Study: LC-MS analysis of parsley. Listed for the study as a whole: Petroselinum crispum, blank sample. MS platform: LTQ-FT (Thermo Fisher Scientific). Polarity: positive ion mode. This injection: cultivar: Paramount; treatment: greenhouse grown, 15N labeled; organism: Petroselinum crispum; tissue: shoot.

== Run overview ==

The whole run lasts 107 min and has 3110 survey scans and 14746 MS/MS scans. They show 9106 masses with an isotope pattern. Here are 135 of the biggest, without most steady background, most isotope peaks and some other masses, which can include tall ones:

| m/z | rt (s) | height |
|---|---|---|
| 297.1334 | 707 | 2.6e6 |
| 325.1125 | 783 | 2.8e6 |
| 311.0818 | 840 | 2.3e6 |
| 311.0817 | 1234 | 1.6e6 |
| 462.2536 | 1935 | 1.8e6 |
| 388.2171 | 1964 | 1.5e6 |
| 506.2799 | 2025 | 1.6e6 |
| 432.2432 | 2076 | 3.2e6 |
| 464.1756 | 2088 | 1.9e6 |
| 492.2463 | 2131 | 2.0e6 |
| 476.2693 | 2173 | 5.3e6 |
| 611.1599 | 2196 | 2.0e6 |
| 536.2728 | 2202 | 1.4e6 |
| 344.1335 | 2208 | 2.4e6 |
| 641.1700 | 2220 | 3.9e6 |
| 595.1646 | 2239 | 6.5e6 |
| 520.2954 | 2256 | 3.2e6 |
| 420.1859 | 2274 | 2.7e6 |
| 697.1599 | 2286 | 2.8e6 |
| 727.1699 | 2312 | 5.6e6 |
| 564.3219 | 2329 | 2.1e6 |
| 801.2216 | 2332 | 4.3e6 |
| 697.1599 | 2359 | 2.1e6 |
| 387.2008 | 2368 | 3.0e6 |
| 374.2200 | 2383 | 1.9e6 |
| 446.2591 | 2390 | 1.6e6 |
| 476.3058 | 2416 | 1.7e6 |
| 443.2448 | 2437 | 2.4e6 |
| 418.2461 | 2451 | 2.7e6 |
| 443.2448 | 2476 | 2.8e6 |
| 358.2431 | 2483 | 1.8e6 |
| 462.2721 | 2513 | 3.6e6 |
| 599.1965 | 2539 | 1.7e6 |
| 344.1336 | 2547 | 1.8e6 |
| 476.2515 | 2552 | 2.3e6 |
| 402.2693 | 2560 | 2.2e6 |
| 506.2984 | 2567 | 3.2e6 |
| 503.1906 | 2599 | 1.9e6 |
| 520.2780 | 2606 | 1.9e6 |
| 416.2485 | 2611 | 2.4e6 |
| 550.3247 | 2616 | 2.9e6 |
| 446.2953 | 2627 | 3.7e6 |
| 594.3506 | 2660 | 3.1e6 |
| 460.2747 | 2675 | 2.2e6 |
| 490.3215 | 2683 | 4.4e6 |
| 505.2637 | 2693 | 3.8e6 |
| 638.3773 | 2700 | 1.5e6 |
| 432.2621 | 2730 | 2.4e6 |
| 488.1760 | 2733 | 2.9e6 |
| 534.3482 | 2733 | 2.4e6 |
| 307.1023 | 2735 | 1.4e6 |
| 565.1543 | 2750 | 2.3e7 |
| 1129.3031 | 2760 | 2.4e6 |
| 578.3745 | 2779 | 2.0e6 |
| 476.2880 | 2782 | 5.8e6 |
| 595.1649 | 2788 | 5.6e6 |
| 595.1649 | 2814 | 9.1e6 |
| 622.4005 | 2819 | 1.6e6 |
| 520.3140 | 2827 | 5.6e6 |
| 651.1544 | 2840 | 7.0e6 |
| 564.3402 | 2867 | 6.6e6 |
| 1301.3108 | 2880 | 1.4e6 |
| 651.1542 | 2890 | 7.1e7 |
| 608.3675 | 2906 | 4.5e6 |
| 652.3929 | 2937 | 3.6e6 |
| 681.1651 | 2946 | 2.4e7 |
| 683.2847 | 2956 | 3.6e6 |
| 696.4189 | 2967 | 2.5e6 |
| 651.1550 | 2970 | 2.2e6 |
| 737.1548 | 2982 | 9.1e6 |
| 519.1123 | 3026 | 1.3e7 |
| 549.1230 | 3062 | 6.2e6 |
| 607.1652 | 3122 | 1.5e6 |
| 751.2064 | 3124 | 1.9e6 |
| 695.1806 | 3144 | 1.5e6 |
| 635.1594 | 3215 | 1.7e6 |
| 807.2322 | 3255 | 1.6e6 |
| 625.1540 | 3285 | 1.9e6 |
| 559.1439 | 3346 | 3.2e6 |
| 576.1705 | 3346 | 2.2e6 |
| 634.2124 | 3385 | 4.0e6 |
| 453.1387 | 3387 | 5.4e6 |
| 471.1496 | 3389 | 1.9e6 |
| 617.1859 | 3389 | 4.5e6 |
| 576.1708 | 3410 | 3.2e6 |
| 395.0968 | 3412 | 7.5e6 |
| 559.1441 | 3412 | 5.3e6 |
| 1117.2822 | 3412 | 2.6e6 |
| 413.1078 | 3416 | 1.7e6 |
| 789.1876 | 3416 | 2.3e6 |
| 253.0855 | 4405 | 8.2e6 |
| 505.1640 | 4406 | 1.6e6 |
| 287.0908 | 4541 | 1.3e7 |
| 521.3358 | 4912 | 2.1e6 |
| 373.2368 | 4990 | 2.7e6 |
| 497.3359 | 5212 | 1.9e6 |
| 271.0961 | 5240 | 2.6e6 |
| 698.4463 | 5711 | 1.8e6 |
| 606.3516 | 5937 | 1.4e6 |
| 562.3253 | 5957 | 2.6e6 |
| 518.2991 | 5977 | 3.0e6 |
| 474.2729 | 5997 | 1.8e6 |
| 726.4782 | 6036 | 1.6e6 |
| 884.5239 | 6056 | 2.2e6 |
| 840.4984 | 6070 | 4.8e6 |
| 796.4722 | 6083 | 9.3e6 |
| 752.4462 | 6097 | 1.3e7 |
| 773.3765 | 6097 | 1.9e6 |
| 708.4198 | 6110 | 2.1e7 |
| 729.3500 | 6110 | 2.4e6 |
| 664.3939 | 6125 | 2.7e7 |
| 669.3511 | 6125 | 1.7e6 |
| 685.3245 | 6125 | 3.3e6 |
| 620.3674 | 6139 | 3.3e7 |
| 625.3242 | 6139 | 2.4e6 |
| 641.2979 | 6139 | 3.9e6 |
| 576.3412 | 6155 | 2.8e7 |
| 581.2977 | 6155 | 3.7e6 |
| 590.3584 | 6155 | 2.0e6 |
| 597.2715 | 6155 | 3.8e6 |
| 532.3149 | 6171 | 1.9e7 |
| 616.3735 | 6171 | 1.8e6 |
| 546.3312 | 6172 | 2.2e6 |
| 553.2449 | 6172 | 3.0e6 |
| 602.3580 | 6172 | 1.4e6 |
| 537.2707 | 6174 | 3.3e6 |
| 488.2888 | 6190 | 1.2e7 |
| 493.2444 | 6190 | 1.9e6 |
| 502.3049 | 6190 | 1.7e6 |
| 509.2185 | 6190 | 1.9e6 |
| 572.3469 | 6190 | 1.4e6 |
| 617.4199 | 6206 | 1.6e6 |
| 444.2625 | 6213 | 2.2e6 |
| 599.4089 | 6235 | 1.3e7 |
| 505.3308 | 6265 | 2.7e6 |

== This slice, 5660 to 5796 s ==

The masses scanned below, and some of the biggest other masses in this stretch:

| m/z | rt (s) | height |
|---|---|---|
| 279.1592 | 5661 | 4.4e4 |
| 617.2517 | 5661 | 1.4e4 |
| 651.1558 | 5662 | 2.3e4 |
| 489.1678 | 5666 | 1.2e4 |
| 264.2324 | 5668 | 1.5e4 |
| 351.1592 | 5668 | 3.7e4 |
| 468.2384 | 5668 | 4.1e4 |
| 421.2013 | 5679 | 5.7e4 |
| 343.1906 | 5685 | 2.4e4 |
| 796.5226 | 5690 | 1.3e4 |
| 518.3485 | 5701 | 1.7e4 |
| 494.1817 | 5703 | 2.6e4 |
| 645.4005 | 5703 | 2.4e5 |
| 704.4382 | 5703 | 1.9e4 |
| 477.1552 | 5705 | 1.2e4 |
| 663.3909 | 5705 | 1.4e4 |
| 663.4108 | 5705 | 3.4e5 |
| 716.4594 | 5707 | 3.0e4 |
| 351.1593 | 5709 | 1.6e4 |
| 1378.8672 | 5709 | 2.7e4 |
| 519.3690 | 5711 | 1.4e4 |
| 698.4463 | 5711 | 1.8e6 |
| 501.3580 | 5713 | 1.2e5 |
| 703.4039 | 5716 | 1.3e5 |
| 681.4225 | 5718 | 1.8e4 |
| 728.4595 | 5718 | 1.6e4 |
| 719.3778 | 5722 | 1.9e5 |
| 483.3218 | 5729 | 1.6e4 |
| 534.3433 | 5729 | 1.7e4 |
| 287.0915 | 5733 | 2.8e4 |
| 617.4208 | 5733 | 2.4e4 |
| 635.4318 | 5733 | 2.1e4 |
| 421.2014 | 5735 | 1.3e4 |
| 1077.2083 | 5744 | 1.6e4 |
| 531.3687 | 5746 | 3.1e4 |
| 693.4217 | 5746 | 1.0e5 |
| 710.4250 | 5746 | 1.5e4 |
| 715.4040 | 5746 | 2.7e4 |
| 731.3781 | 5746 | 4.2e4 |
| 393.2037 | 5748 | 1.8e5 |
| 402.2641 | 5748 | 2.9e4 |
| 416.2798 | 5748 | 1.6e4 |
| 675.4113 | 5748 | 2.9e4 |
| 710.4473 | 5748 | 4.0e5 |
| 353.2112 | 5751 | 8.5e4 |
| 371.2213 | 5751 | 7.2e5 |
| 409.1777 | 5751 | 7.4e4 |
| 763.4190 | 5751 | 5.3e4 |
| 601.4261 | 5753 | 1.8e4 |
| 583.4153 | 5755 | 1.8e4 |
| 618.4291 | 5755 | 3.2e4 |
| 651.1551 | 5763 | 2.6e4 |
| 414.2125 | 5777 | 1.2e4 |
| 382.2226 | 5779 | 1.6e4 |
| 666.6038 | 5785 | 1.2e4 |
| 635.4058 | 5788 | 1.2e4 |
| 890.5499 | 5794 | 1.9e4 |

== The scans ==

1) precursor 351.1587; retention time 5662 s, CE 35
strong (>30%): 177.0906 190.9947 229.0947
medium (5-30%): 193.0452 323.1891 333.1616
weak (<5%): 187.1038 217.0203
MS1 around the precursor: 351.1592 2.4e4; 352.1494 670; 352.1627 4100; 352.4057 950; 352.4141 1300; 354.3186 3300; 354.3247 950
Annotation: Ranked ion formulas (unconfirmed): C14H27N2O6S+, score 0.30.

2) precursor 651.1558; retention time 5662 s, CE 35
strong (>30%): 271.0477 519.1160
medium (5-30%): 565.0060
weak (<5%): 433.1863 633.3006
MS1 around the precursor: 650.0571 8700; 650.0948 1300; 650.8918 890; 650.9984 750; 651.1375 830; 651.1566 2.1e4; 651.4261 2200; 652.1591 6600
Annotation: Losses from the precursor: C5H8O4 to 519.1160. Ranked ion formulas (unconfirmed): C26H35O17S+, score 0.36.

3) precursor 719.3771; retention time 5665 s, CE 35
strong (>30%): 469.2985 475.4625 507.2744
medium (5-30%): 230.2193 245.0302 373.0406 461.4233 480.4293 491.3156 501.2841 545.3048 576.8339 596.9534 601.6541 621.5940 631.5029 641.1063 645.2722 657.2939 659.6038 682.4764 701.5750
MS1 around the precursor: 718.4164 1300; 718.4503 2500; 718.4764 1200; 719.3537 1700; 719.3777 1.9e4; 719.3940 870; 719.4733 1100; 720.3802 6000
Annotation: Ranked ion formulas (unconfirmed): C34H59N2O12S+, score 0.19.

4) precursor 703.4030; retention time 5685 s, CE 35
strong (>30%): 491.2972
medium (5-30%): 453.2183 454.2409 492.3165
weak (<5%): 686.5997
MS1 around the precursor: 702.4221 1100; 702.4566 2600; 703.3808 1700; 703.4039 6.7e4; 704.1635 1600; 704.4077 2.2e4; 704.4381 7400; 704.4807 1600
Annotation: Best formula C42H48F2N8 as [M+H]+; not identified further.
Assigned peaks: 453.2183 = C27H26FN6+; 454.2409 = C28H29FN5+; 491.2972 = C30H37F2N4+; 492.3165 = C31H40F2N3+

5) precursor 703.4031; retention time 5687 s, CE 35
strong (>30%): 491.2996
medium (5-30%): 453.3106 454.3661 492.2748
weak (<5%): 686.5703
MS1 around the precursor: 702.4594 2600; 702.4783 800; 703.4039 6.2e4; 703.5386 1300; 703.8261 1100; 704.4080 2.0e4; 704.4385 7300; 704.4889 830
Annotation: Ranked ion formulas (unconfirmed): C33H60N4O10P+, score 0.40.

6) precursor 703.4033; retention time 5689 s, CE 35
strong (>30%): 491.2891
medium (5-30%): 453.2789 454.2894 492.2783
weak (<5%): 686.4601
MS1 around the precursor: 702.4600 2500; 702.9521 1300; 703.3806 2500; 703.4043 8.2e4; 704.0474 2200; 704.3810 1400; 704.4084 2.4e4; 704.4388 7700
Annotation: Ranked ion formulas (unconfirmed): C33H60N4O10P+, score 0.25.

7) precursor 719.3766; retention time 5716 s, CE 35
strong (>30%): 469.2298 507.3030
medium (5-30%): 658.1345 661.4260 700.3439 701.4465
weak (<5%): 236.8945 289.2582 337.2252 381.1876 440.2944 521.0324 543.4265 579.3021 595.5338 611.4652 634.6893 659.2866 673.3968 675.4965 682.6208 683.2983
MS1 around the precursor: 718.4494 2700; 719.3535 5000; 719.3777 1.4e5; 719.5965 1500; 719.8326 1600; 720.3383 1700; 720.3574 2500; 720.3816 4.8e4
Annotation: Ranked ion formulas (unconfirmed): C34H59N2O12S+, score 0.09.

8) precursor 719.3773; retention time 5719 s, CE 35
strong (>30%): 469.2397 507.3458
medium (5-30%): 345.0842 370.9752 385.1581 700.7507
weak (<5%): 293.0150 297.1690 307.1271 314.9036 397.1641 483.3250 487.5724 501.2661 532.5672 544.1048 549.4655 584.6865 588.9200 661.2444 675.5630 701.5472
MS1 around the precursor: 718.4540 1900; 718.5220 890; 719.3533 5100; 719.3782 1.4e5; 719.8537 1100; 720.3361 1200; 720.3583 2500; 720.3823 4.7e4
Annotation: Ranked ion formulas (unconfirmed): C34H59N2O12S+, score 0.22.

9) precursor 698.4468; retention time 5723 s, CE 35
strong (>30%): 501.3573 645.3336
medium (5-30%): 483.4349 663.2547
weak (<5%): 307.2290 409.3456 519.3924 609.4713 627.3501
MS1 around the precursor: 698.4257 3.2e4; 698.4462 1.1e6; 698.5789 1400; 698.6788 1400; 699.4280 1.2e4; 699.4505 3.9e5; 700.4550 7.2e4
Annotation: Best ion formula, uncertain: C37H64NO11+.
Assigned peaks: 501.3573 = C31H49O5+

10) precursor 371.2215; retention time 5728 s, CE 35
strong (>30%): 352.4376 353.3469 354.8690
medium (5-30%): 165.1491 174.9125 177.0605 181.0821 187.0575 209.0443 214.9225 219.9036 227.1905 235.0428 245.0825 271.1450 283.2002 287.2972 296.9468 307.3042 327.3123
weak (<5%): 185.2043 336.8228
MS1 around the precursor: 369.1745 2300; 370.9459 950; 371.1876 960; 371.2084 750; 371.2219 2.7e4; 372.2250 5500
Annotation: Best ion formula, uncertain: C23H31O4+. This scan alone may not settle the call. Some main peaks are unassigned, so the spectrum may be mixed.

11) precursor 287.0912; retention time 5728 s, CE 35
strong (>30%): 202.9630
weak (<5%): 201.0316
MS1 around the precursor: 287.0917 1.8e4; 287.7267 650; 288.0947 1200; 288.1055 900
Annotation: Best ion formula, uncertain: C16H15O5+. This scan alone may not settle the call. Some main peaks are unassigned, so the spectrum may be mixed.

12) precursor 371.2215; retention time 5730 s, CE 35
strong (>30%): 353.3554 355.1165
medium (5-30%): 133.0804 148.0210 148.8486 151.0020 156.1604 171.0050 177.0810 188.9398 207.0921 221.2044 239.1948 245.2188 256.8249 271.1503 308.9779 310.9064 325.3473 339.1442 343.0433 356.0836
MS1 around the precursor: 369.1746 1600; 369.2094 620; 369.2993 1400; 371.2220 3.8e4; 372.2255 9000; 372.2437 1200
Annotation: Best ion formula, uncertain: C23H31O4+. This scan alone may not settle the call. Some main peaks are unassigned, so the spectrum may be mixed.

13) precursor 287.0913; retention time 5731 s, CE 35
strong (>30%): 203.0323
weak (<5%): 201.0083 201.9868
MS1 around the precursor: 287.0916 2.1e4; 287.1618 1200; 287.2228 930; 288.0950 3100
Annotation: Best ion formula, uncertain: C16H15O5+. This scan alone may not settle the call.

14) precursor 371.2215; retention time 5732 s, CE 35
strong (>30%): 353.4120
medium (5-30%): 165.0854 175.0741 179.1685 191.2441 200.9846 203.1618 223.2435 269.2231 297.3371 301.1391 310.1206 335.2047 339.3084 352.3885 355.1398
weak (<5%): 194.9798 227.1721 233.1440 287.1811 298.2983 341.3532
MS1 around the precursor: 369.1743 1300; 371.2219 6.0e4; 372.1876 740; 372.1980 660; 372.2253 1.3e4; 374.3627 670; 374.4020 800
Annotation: Best ion formula, uncertain: C23H31O4+. This scan alone may not settle the call. Some main peaks are unassigned, so the spectrum may be mixed.

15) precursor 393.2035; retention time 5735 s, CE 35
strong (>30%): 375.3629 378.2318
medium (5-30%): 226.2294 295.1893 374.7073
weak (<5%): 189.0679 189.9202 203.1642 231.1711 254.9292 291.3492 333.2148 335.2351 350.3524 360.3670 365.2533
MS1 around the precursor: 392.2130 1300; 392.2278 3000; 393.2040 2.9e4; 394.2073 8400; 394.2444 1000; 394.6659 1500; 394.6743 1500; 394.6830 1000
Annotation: Appears at about the same time as scan 10, and the two masses fit one molecule, C23H30O4, as [M+H]+ there and [M+Na]+ here. So this ion is probably C23H30NaO4+.

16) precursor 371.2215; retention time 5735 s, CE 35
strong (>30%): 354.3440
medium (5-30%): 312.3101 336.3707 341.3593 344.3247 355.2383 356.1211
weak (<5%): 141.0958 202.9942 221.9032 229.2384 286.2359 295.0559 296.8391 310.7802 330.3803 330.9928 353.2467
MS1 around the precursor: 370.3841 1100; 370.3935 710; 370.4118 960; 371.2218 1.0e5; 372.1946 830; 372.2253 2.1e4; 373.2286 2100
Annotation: Best ion formula, uncertain: C23H31O4+. This scan alone may not settle the call. Some main peaks are unassigned, so the spectrum may be mixed.

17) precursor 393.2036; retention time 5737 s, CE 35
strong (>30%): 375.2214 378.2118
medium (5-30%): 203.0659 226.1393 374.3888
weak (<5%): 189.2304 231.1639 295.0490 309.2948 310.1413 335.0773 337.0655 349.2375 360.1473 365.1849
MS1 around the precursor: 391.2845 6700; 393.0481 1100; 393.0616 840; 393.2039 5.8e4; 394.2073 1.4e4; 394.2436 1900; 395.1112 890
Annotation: Elutes with scan 10, and the two masses fit one molecule, C23H30O4, as [M+H]+ there and [M+Na]+ here. So this ion is probably C23H30NaO4+.

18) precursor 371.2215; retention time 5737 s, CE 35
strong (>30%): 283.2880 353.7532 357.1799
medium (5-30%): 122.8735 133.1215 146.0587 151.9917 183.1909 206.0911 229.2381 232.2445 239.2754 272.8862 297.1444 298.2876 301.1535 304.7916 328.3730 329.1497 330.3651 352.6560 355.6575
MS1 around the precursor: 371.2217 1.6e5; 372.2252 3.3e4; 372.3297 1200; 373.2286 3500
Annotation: Best ion formula, uncertain: C23H31O4+. This scan alone may not settle the call. Some main peaks are unassigned, so the spectrum may be mixed.

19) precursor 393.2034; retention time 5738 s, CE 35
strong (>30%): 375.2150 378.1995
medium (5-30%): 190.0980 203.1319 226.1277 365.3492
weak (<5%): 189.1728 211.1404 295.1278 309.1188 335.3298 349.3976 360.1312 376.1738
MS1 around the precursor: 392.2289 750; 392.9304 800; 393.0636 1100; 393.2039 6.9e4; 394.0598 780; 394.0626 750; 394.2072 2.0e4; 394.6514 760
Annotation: Comes out with scan 10, and together they fit one molecule, C23H30O4, as [M+H]+ there and [M+Na]+ here. That would make the ion C23H30NaO4+.

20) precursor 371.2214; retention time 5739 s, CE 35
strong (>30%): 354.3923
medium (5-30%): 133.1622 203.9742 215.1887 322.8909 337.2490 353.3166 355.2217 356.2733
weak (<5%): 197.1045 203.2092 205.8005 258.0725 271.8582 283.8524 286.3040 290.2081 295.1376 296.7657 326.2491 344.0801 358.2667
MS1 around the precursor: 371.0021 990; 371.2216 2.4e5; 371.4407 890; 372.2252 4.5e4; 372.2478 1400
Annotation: Best ion formula, uncertain: C23H31O4+. This scan alone may not settle the call. Some main peaks are unassigned, so the spectrum may be mixed.

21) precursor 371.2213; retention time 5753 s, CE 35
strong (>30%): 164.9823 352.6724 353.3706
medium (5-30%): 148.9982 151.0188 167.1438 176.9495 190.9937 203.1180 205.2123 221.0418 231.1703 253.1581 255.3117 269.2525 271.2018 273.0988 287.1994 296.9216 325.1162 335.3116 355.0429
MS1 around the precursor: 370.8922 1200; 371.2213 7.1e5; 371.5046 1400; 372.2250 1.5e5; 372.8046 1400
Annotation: Best ion formula, uncertain: C23H31O4+. Some main peaks are unassigned, so the spectrum may be mixed.

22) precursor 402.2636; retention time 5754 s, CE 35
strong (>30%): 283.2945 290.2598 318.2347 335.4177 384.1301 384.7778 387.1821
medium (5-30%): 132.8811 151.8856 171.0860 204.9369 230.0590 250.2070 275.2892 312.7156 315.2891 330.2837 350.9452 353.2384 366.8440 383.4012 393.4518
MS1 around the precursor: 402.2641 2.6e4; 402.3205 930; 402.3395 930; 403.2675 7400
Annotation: Best ion formula, uncertain: C24H36NO4+. Some main peaks are unassigned, so the spectrum may be mixed.

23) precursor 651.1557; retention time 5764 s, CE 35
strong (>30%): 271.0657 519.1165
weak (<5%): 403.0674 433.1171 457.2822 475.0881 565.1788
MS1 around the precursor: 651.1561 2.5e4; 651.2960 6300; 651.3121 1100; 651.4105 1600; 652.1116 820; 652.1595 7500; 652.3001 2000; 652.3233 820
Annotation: Best ion formula, uncertain: C29H31O17+. The call may need more than this one scan.
Assigned peaks: 271.0657 = C8H15O10+

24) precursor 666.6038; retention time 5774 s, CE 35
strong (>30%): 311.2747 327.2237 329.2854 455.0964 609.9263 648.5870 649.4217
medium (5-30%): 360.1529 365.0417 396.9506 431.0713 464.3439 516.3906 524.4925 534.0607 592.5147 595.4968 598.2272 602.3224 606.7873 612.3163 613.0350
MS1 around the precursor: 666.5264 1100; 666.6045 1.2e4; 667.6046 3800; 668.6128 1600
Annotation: Best ion formula, uncertain: C41H80NO5+. Some main peaks are unassigned, so the spectrum may be mixed.

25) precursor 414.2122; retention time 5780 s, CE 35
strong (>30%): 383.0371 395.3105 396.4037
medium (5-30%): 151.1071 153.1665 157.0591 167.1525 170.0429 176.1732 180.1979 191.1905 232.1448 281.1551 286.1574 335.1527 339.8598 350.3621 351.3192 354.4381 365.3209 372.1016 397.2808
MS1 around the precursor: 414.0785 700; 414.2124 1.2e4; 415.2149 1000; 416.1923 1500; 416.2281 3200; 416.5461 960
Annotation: No annotation.

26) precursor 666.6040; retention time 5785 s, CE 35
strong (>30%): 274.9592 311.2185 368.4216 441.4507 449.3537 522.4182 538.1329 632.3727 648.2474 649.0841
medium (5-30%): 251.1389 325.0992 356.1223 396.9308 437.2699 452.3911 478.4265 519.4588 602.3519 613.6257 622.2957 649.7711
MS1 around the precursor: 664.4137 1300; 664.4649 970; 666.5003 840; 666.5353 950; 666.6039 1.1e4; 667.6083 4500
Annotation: Best ion formula, uncertain: C41H80NO5+. This scan alone may not settle the call. Some main peaks are unassigned, so the spectrum may be mixed.

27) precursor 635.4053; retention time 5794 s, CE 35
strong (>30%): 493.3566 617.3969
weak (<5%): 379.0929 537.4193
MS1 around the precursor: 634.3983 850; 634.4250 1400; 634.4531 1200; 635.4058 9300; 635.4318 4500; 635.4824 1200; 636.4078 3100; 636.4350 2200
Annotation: Losses from the precursor: H2O to 617.3969. Ranked ion formulas (unconfirmed): C38H55N2O6+, score 0.89. Top candidate: [M+H]+ of C38H54N2O6. Assuming C38H55N2O6+: assigned ions: 617.3969 C38H53N2O5+, 493.3566 C35H45N2+.

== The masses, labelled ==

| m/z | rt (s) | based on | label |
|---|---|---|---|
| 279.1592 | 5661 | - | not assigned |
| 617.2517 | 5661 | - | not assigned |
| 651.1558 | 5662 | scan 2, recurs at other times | not assigned (perhaps background, or a peak's tail) |
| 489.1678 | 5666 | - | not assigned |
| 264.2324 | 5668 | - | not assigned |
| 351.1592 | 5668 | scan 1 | not assigned |
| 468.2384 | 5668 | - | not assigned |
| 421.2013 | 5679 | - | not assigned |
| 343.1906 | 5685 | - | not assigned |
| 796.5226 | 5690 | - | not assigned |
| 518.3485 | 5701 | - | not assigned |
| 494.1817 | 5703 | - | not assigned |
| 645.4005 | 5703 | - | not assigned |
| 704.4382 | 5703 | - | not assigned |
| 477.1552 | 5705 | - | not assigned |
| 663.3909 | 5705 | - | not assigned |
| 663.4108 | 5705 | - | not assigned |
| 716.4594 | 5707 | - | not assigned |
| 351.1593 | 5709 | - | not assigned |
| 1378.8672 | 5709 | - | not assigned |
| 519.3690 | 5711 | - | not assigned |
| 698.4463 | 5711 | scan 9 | tentatively C37H64NO11+ |
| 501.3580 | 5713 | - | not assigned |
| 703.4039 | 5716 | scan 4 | probably C42H48F2N8 [M+H]+ |
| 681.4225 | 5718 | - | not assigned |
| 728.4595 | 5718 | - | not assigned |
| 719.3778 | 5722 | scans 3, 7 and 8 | not assigned |
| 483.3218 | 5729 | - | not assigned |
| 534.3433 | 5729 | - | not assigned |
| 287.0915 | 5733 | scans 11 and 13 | tentatively C16H15O5+ (the spectrum may be mixed) |
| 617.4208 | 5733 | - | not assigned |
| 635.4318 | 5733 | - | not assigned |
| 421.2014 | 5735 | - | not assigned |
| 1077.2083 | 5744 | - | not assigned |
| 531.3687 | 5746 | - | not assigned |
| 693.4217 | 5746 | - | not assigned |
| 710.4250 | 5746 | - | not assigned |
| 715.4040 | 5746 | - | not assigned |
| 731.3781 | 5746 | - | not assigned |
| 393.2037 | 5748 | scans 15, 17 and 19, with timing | probably [M+Na]+ of the molecule that gives 371.2213 (tentatively C23H30O4) |
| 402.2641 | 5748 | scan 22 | tentatively C24H36NO4+ (the spectrum may be mixed) |
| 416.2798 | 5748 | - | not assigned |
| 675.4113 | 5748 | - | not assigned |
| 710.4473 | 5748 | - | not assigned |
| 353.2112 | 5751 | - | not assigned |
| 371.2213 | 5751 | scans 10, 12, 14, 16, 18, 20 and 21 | tentatively C23H31O4+ (the spectrum may be mixed), which with 393.2037, 409.1777 and 763.4190 fits [M+H]+ of C23H30O4 |
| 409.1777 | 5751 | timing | probably [M+K]+ of the molecule that gives 371.2213 (tentatively C23H30O4) |
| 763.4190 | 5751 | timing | probably [2M+Na]+ of the molecule that gives 371.2213 (tentatively C23H30O4) |
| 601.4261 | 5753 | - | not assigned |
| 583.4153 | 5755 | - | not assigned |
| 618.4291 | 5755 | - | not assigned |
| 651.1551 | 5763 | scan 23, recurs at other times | tentatively C29H31O17+ (perhaps background, or a peak's tail) |
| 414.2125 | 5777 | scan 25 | not assigned |
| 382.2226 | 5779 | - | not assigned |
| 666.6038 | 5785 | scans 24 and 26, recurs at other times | tentatively C41H80NO5+ (the spectrum may be mixed) (perhaps background, or a peak's tail) |
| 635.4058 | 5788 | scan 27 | not assigned |
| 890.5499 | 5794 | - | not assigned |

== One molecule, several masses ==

- At 5751 s, 4 masses probably come from one molecule, C23H30O4: 371.2213 [M+H]+, 393.2037 [M+Na]+, 409.1777 [M+K]+ and 763.4190 [2M+Na]+.